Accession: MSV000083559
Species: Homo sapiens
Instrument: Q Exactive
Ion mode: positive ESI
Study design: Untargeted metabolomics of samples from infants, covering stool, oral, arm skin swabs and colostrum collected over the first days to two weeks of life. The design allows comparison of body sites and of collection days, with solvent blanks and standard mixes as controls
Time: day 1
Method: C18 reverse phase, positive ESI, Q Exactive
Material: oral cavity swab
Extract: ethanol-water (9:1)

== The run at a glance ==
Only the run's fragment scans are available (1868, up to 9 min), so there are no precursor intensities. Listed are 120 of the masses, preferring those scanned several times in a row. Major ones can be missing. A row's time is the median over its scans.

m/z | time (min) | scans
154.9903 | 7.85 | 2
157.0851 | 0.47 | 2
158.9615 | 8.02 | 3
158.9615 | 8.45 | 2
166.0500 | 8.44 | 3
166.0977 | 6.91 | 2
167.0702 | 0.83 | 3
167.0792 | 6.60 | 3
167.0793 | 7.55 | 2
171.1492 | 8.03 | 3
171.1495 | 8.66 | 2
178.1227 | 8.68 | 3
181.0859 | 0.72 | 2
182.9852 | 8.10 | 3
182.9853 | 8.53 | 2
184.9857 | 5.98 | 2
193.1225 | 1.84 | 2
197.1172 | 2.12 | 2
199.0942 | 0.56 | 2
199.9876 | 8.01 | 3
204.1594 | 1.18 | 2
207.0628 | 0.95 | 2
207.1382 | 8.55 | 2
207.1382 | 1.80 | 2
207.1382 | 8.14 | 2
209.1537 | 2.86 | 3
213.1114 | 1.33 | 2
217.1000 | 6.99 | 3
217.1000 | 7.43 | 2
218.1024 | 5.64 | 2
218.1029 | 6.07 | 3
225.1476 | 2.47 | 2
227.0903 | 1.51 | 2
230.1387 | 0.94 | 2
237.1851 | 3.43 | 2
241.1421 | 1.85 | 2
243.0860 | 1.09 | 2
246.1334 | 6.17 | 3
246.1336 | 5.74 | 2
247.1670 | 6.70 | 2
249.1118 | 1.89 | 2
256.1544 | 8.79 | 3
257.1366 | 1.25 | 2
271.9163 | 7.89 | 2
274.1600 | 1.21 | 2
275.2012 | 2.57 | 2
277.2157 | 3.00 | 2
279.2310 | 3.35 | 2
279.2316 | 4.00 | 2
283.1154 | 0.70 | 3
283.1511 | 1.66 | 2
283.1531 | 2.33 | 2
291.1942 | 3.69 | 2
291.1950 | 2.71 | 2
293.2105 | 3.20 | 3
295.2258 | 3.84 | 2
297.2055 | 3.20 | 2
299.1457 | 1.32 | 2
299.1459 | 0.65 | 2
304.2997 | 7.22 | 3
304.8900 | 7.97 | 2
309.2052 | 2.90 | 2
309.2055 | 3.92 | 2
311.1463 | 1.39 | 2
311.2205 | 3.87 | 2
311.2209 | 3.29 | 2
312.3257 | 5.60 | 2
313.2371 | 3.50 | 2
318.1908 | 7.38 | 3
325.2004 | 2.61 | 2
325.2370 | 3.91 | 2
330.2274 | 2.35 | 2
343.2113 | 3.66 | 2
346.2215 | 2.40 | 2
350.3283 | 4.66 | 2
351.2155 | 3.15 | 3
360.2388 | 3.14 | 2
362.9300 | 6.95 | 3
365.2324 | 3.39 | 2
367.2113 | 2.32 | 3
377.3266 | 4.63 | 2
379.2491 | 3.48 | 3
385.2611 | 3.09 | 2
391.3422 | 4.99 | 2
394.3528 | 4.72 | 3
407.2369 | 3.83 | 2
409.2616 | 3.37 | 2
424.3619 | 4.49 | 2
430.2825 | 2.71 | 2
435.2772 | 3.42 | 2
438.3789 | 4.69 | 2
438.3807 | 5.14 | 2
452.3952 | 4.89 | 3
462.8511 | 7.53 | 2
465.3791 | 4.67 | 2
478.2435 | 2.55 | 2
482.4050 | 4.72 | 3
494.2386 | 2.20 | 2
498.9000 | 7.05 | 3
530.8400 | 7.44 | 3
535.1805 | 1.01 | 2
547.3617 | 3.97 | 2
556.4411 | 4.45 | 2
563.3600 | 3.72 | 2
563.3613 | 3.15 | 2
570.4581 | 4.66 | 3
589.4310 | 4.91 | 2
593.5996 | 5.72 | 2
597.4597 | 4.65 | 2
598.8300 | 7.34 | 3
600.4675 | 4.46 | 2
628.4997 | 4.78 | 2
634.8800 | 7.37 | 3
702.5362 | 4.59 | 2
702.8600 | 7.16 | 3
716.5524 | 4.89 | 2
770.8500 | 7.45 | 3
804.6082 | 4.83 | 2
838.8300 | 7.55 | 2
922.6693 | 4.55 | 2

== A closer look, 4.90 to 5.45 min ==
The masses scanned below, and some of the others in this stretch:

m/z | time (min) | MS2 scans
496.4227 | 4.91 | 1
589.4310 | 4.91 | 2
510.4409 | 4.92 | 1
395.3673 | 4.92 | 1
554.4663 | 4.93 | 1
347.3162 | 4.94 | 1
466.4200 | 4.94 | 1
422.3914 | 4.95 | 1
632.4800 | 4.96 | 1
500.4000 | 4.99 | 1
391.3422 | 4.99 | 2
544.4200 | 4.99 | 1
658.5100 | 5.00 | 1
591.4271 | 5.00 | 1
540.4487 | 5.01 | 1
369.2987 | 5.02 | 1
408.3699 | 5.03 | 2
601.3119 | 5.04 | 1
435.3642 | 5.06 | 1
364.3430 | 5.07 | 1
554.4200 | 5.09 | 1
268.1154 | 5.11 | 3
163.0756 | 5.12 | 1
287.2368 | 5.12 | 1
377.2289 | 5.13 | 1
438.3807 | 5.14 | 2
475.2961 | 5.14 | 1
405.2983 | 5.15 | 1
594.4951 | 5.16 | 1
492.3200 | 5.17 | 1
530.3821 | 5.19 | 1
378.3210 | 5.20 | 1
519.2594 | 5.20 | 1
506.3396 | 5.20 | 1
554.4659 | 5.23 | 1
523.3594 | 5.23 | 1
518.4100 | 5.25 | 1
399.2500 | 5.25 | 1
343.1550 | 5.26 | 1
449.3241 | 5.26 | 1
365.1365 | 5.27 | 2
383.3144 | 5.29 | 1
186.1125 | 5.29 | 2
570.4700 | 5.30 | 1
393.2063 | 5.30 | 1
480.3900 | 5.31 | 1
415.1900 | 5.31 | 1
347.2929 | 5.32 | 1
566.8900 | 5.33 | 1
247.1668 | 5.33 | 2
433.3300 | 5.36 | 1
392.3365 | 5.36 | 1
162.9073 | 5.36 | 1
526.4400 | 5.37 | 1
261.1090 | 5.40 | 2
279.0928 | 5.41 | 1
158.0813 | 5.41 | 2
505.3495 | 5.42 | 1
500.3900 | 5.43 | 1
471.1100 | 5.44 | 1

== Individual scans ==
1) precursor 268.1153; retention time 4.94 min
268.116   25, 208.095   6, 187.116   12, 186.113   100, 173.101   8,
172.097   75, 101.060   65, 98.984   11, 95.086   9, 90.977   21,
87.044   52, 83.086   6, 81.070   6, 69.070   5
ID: Low-mass fragments fit 101.060 C5H9O2+, 95.086 C7H11+, 87.044 C4H7O2+, 83.086 C6H11+, 81.070 C6H9+, 69.070 C5H9+.

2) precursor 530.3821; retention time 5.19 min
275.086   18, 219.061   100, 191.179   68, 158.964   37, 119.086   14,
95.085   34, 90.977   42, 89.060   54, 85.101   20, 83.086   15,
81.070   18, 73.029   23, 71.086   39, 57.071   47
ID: C32H52NO5+; most likely C32H48O5 as [M+NH4]+. No structure assigned. This scan alone may not settle the call.
Peaks:
191.179 C14H23+
119.086 C9H11+
95.085 C7H11+
85.101 C6H13+
83.086 C6H11+
81.070 C6H9+
73.029 C3H5O2+
71.086 C5H11+
57.071 C4H9+

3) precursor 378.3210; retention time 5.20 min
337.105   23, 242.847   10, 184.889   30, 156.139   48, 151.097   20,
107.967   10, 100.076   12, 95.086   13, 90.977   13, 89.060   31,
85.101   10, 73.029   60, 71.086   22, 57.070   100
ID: Composition C20H44NO5+; not identified further. This scan alone may not settle the call.
Peaks:
156.139 C9H18NO+
151.097 C6H15O4+
95.086 C7H11+
85.101 C6H13+
73.029 C3H5O2+
71.086 C5H11+
57.070 C4H9+

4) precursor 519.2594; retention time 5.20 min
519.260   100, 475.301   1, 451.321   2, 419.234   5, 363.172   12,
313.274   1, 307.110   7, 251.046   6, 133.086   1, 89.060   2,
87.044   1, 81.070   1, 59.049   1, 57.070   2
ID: Low-mass fragments fit 89.060 C4H9O2+, 87.044 C4H7O2+, 81.070 C6H9+, 59.049 C3H7O+, 57.070 C4H9+.

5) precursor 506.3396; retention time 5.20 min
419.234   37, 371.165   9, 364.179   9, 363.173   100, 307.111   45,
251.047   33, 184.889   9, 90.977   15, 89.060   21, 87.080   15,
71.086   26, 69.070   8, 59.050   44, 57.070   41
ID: Low-mass fragments fit 89.060 C4H9O2+, 71.086 C5H11+, 69.070 C5H9+, 59.050 C3H7O+, 57.070 C4H9+. Formula candidates: C29H49NO4P+, score 0.21.

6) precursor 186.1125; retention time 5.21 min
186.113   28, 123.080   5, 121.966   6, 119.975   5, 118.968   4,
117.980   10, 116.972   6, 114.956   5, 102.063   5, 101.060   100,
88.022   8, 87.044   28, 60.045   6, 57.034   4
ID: Tentative composition C9H16NO3+.
Peaks:
186.113 C9H16NO3+ precursor
101.060 C5H9O2+ (loss of C4H7NO)
87.044 C4H7O2+ (loss of C5H9NO)
60.045 C2H6NO+

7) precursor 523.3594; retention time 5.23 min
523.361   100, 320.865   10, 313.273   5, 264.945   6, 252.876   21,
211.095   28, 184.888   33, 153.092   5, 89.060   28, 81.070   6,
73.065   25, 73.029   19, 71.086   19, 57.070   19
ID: Composition C28H52NaO7+; not identified further. This scan alone may not settle the call.
Peaks:
523.361 C28H52NaO7+ precursor
313.273 C19H37O3+
211.095 C9H16NaO4+
153.092 C9H13O2+
81.070 C6H9+
73.065 C4H9O+
73.029 C3H5O2+
71.086 C5H11+
57.070 C4H9+

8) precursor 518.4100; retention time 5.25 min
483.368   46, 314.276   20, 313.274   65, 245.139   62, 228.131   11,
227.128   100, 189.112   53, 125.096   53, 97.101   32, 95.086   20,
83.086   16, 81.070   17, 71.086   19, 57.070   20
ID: Low-mass fragments fit 125.096 C8H13O+, 97.101 C7H13+, 95.086 C7H11+, 83.086 C6H11+, 81.070 C6H9+, 71.086 C5H11+, 57.070 C4H9+.

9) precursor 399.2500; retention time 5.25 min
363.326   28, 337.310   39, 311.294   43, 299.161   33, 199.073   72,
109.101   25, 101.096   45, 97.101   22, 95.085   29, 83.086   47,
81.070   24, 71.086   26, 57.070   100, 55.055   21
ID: Likely Tri(butoxyethyl)phosphate, CCCCOCCOP(=O)(OCCOCCCC)OCCOCCCC (C18H39O7P, [M+H]+).
Peaks:
299.161 C12H28O6P+ (*OP(=O)(OCCOCCCC)OCCOCCCC)
199.073 C6H16O5P+
109.101 C8H13+
101.096 C6H13O+ (*CCOCCCC)
97.101 C7H13+
95.085 C7H11+
83.086 C6H11+
81.070 C6H9+
71.086 C5H11+
57.070 C4H9+ (*CCCC)
55.055 C4H7+
Ranked candidates for C18H39O7P [M+H]+:
Tri(butoxyethyl)phosphate, CCCCOCCOP(=O)(OCCOCCCC)OCCOCCCC 0.82
not listed 0.18

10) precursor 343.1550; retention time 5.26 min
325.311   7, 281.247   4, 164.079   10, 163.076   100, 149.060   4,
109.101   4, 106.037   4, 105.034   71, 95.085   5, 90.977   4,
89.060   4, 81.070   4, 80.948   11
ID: Tentatively Di(propylene glycol) dibenzoate, CC(COCC(C)OC(=O)c1ccccc1)OC(=O)c1ccccc1 (C20H22O5, [M+H]+). Likely class: Benzene and substituted derivatives.
Peaks:
163.076 C10H11O2+
105.034 C7H5O+
95.085 C7H11+
81.070 C6H9+
Ranked candidates for C20H22O5 [M+H]+:
Di(propylene glycol) dibenzoate, CC(COCC(C)OC(=O)c1ccccc1)OC(=O)c1ccccc1 0.59
2-(2-benzoyloxypropoxy)propyl benzoate, CC(COC(=O)c1ccccc1)OCC(C)OC(=O)c1ccccc1 0.11
3-(3-benzoyloxypropoxy)propyl benzoate, O=C(OCCCOCCCOC(=O)c1ccccc1)c1ccccc1 0.10
2-(1-benzoyloxypropan-2-yloxy)propyl benzoate, CC(COC(=O)c1ccccc1)OC(C)COC(=O)c1ccccc1 0.09
not listed 0.11

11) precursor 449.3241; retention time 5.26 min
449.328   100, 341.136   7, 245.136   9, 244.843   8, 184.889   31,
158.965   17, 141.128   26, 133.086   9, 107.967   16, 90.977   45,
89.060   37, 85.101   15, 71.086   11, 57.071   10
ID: Low-mass fragments fit 141.128 C9H17O+, 133.086 C6H13O3+, 89.060 C4H9O2+, 85.101 C6H13+, 71.086 C5H11+, 57.071 C4H9+.

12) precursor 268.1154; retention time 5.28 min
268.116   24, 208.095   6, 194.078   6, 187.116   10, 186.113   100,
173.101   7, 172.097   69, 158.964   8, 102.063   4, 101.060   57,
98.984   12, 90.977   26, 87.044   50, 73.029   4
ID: C11H19NNaO5+; most likely C11H19NO5 as [M+Na]+. No structure assigned. Likely class: Carboxylic acids and derivatives. Another ion of the same compound would help confirm this.
Peaks:
268.116 C11H19NNaO5+ precursor
208.095 C9H15NNaO3+ (loss of C2H4O2)
194.078 C8H13NNaO3+ (loss of C3H6O2)
186.113 C9H16NO3+ (loss of C2H3NaO2)
172.097 C8H14NO3+ (loss of C3H5NaO2)
101.060 C5H9O2+
87.044 C4H7O2+
73.029 C3H5O2+

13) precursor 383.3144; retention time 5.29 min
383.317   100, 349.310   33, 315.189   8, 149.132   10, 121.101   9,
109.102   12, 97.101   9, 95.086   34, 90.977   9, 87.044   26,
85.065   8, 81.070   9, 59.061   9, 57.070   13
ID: Tentative composition C23H43O4+.
Peaks:
383.317 C23H43O4+ precursor
149.132 C11H17+
121.101 C9H13+
109.102 C8H13+
97.101 C7H13+
95.086 C7H11+
87.044 C4H7O2+
85.065 C5H9O+
81.070 C6H9+
57.070 C4H9+

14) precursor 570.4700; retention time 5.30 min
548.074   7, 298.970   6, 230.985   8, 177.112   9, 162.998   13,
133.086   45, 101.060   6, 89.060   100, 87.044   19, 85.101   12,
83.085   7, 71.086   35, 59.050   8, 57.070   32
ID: Low-mass fragments fit 133.086 C6H13O3+, 89.060 C4H9O2+, 87.044 C4H7O2+, 85.101 C6H13+, 83.085 C6H11+, 71.086 C5H11+, 59.050 C3H7O+, 57.070 C4H9+.

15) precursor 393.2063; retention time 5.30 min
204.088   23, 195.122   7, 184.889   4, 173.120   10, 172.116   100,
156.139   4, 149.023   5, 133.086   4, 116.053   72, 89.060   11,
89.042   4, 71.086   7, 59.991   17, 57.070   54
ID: C18H37N2OS3+; most likely C18H36N2OS3 as [M+H]+. No structure assigned. This scan alone may not settle the call.
Peaks:
204.088 C9H18NS2+
172.116 C9H18NS+
116.053 C5H10NS+
71.086 C5H11+
59.991 CH2NS+
57.070 C4H9+
Ranked candidates for C18H36N2OS3 [M+H]+:
CCCCN(CCCC)C(=O)SSC(=S)N(CCCC)CCCC (in silico) 0.13
not listed 0.87

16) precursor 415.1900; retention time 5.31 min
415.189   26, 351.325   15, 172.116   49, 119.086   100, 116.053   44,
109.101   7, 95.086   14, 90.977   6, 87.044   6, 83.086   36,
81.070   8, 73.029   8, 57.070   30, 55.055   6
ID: Low-mass fragments fit 119.086 C9H11+, 109.101 C8H13+, 95.086 C7H11+, 87.044 C4H7O2+, 83.086 C6H11+, 81.070 C6H9+, 73.029 C3H5O2+, 57.070 C4H9+, 55.055 C4H7+. Formula candidates: C19H31N2O6S+, score 0.37.

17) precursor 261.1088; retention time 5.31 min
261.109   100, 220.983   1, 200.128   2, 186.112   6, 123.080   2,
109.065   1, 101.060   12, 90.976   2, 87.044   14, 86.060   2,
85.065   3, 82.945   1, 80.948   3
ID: Low-mass fragments fit 101.060 C5H9O2+, 87.044 C4H7O2+, 86.060 C4H8NO+. Formula candidates: C10H17N2O6+, score 0.37.

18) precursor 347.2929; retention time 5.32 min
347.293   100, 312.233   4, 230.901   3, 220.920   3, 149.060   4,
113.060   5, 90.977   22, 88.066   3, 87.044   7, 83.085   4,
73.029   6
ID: Tentative composition C21H40NaO2+. Another ion of the same compound would help confirm this.

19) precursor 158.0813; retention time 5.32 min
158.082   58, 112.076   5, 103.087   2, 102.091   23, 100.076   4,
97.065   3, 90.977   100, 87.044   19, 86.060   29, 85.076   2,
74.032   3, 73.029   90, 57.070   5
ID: Tentative composition C7H12NO3+.
Peaks:
158.082 C7H12NO3+ precursor
112.076 C6H10NO+ (loss of CH2O2)
102.091 C5H12NO+ (loss of C2O2)
87.044 C4H7O2+ (loss of C3H5NO)
86.060 C4H8NO+ (loss of C3H4O2)
73.029 C3H5O2+ (loss of C4H7NO)
57.070 C4H9+

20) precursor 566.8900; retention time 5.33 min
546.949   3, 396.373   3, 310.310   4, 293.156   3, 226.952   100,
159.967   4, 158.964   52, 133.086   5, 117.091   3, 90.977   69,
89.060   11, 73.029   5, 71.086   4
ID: Likely salt cluster ion.

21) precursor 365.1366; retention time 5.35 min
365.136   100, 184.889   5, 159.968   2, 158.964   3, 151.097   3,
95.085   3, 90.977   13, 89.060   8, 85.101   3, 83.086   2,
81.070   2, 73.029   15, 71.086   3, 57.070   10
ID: Low-mass fragments fit 95.085 C7H11+, 89.060 C4H9O2+, 85.101 C6H13+, 83.086 C6H11+, 81.070 C6H9+, 73.029 C3H5O2+, 71.086 C5H11+, 57.070 C4H9+.

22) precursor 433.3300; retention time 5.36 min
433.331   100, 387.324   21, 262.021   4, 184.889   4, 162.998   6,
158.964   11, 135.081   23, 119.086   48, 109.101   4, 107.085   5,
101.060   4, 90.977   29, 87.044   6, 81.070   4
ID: Tentative composition C27H45O4+. This scan alone may not settle the call.
Peaks:
433.331 C27H45O4+ precursor
387.324 C26H43O2+ (loss of CH2O2)
135.081 C9H11O+
119.086 C9H11+
109.101 C8H13+
107.085 C8H11+
101.060 C5H9O2+
87.044 C4H7O2+
81.070 C6H9+

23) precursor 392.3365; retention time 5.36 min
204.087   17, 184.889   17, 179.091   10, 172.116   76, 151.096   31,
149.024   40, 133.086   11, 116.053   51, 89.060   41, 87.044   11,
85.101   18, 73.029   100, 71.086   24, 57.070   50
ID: C21H46NO5+; most likely C21H42O5 as [M+NH4]+. No structure assigned.
Peaks:
179.091 C7H15O5+
151.096 C6H15O4+
87.044 C4H7O2+
85.101 C6H13+
73.029 C3H5O2+
71.086 C5H11+
57.070 C4H9+
Ranked candidates for C21H42O5 [M+NH4]+:
CCCCCCCCCCCCCCOCCOCCOCCOC=O (in silico) 0.17
not listed 0.83

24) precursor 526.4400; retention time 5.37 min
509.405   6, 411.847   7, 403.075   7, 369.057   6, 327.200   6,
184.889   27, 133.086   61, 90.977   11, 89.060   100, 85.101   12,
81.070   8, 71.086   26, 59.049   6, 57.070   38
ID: Low-mass fragments fit 133.086 C6H13O3+, 89.060 C4H9O2+, 85.101 C6H13+, 81.070 C6H9+, 71.086 C5H11+, 59.049 C3H7O+, 57.070 C4H9+.

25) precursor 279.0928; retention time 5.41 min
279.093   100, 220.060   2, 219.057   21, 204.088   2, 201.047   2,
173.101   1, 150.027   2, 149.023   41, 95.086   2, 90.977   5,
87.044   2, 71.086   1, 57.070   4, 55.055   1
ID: Composition C18H16OP+; not identified further. This scan alone may not settle the call.

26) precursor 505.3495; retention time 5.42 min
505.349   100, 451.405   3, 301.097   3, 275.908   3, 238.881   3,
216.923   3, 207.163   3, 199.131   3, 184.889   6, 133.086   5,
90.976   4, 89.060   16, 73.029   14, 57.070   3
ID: Low-mass fragments fit 133.086 C6H13O3+, 89.060 C4H9O2+, 73.029 C3H5O2+, 57.070 C4H9+.

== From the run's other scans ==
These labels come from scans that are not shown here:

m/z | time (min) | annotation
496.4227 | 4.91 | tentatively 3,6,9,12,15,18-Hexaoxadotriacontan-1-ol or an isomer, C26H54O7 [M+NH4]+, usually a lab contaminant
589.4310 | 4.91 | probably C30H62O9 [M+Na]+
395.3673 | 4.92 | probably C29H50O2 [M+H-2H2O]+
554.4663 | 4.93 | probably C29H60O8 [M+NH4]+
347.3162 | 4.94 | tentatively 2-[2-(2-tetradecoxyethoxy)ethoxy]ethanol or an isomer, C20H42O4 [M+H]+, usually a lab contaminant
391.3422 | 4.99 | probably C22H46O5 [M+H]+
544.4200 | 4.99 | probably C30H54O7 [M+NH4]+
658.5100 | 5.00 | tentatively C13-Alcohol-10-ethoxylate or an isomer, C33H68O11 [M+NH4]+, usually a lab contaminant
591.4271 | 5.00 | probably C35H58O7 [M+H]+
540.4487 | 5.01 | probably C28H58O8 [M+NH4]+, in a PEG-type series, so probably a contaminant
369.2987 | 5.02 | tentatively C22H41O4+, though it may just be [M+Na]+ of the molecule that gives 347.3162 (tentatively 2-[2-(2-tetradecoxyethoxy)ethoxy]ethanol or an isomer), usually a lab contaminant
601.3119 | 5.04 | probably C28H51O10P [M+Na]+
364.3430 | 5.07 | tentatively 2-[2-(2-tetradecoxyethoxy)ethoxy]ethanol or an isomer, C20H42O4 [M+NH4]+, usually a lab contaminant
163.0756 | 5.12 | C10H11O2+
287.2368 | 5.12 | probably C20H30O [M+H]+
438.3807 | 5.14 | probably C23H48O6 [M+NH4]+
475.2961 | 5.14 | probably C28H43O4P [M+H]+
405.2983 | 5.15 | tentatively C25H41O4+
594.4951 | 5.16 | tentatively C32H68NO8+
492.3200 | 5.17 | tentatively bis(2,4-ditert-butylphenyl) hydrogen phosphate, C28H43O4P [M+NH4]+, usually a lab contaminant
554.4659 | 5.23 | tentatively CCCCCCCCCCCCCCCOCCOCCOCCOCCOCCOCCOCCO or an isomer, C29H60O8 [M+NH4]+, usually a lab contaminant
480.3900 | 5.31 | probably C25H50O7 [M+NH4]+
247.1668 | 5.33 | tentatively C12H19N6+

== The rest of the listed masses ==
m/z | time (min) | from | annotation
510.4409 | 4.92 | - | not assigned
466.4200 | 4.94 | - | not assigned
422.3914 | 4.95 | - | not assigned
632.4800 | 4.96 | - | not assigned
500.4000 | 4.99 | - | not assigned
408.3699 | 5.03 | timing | probably [M+NH4]+ of the molecule that gives 391.3422 (C22H46O5)
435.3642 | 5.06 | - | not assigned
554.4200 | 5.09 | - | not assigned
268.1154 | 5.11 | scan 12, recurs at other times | probably C11H19NO5 [M+Na]+ (perhaps background, or a peak's tail)
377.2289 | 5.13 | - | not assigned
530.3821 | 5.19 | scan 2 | probably C32H48O5 [M+NH4]+
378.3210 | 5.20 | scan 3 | probably C20H44NO5+
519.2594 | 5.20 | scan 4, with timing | probably [M+2Na-H]+ of the molecule that gives 492.3200 (C28H43O4P), usually a lab contaminant
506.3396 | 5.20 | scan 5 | not assigned
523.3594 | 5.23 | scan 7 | probably C28H52NaO7+
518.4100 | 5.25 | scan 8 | not assigned
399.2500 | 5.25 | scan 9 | likely Tri(butoxyethyl)phosphate, C18H39O7P [M+H]+, usually a lab contaminant
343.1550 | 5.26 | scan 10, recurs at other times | tentatively Di(propylene glycol) dibenzoate, C20H22O5 [M+H]+, usually a lab contaminant (perhaps background, or a peak's tail)
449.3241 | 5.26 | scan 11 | not assigned
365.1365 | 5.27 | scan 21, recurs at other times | not assigned (perhaps background, or a peak's tail)
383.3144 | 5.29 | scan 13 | tentatively C23H43O4+
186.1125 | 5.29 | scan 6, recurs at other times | tentatively C9H16NO3+ (perhaps background, or a peak's tail)
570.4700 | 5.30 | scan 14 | not assigned
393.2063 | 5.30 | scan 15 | probably C18H36N2OS3 [M+H]+
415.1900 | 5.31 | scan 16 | not assigned
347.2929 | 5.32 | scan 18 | tentatively C21H40NaO2+
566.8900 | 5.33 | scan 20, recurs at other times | probably a salt cluster ion (perhaps background, or a peak's tail)
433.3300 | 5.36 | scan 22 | tentatively C27H45O4+
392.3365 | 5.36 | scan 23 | probably C21H42O5 [M+NH4]+
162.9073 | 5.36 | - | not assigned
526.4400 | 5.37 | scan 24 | not assigned
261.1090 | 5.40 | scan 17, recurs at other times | not assigned (perhaps background, or a peak's tail)
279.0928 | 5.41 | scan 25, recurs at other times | probably C18H16OP+ (perhaps background, or a peak's tail)
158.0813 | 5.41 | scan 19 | tentatively C7H12NO3+
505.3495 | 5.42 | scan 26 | not assigned
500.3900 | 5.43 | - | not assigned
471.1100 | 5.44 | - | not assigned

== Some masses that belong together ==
- At 4.99 min, 2 masses probably come from one molecule, C22H46O5: 391.3422 [M+H]+ and 408.3699 [M+NH4]+.
- At 5.17 min, 2 masses probably come from one molecule, tentatively bis(2,4-ditert-butylphenyl) hydrogen phosphate (C28H43O4P), usually a lab contaminant: 492.3200 [M+NH4]+ and 519.2594 [M+2Na-H]+.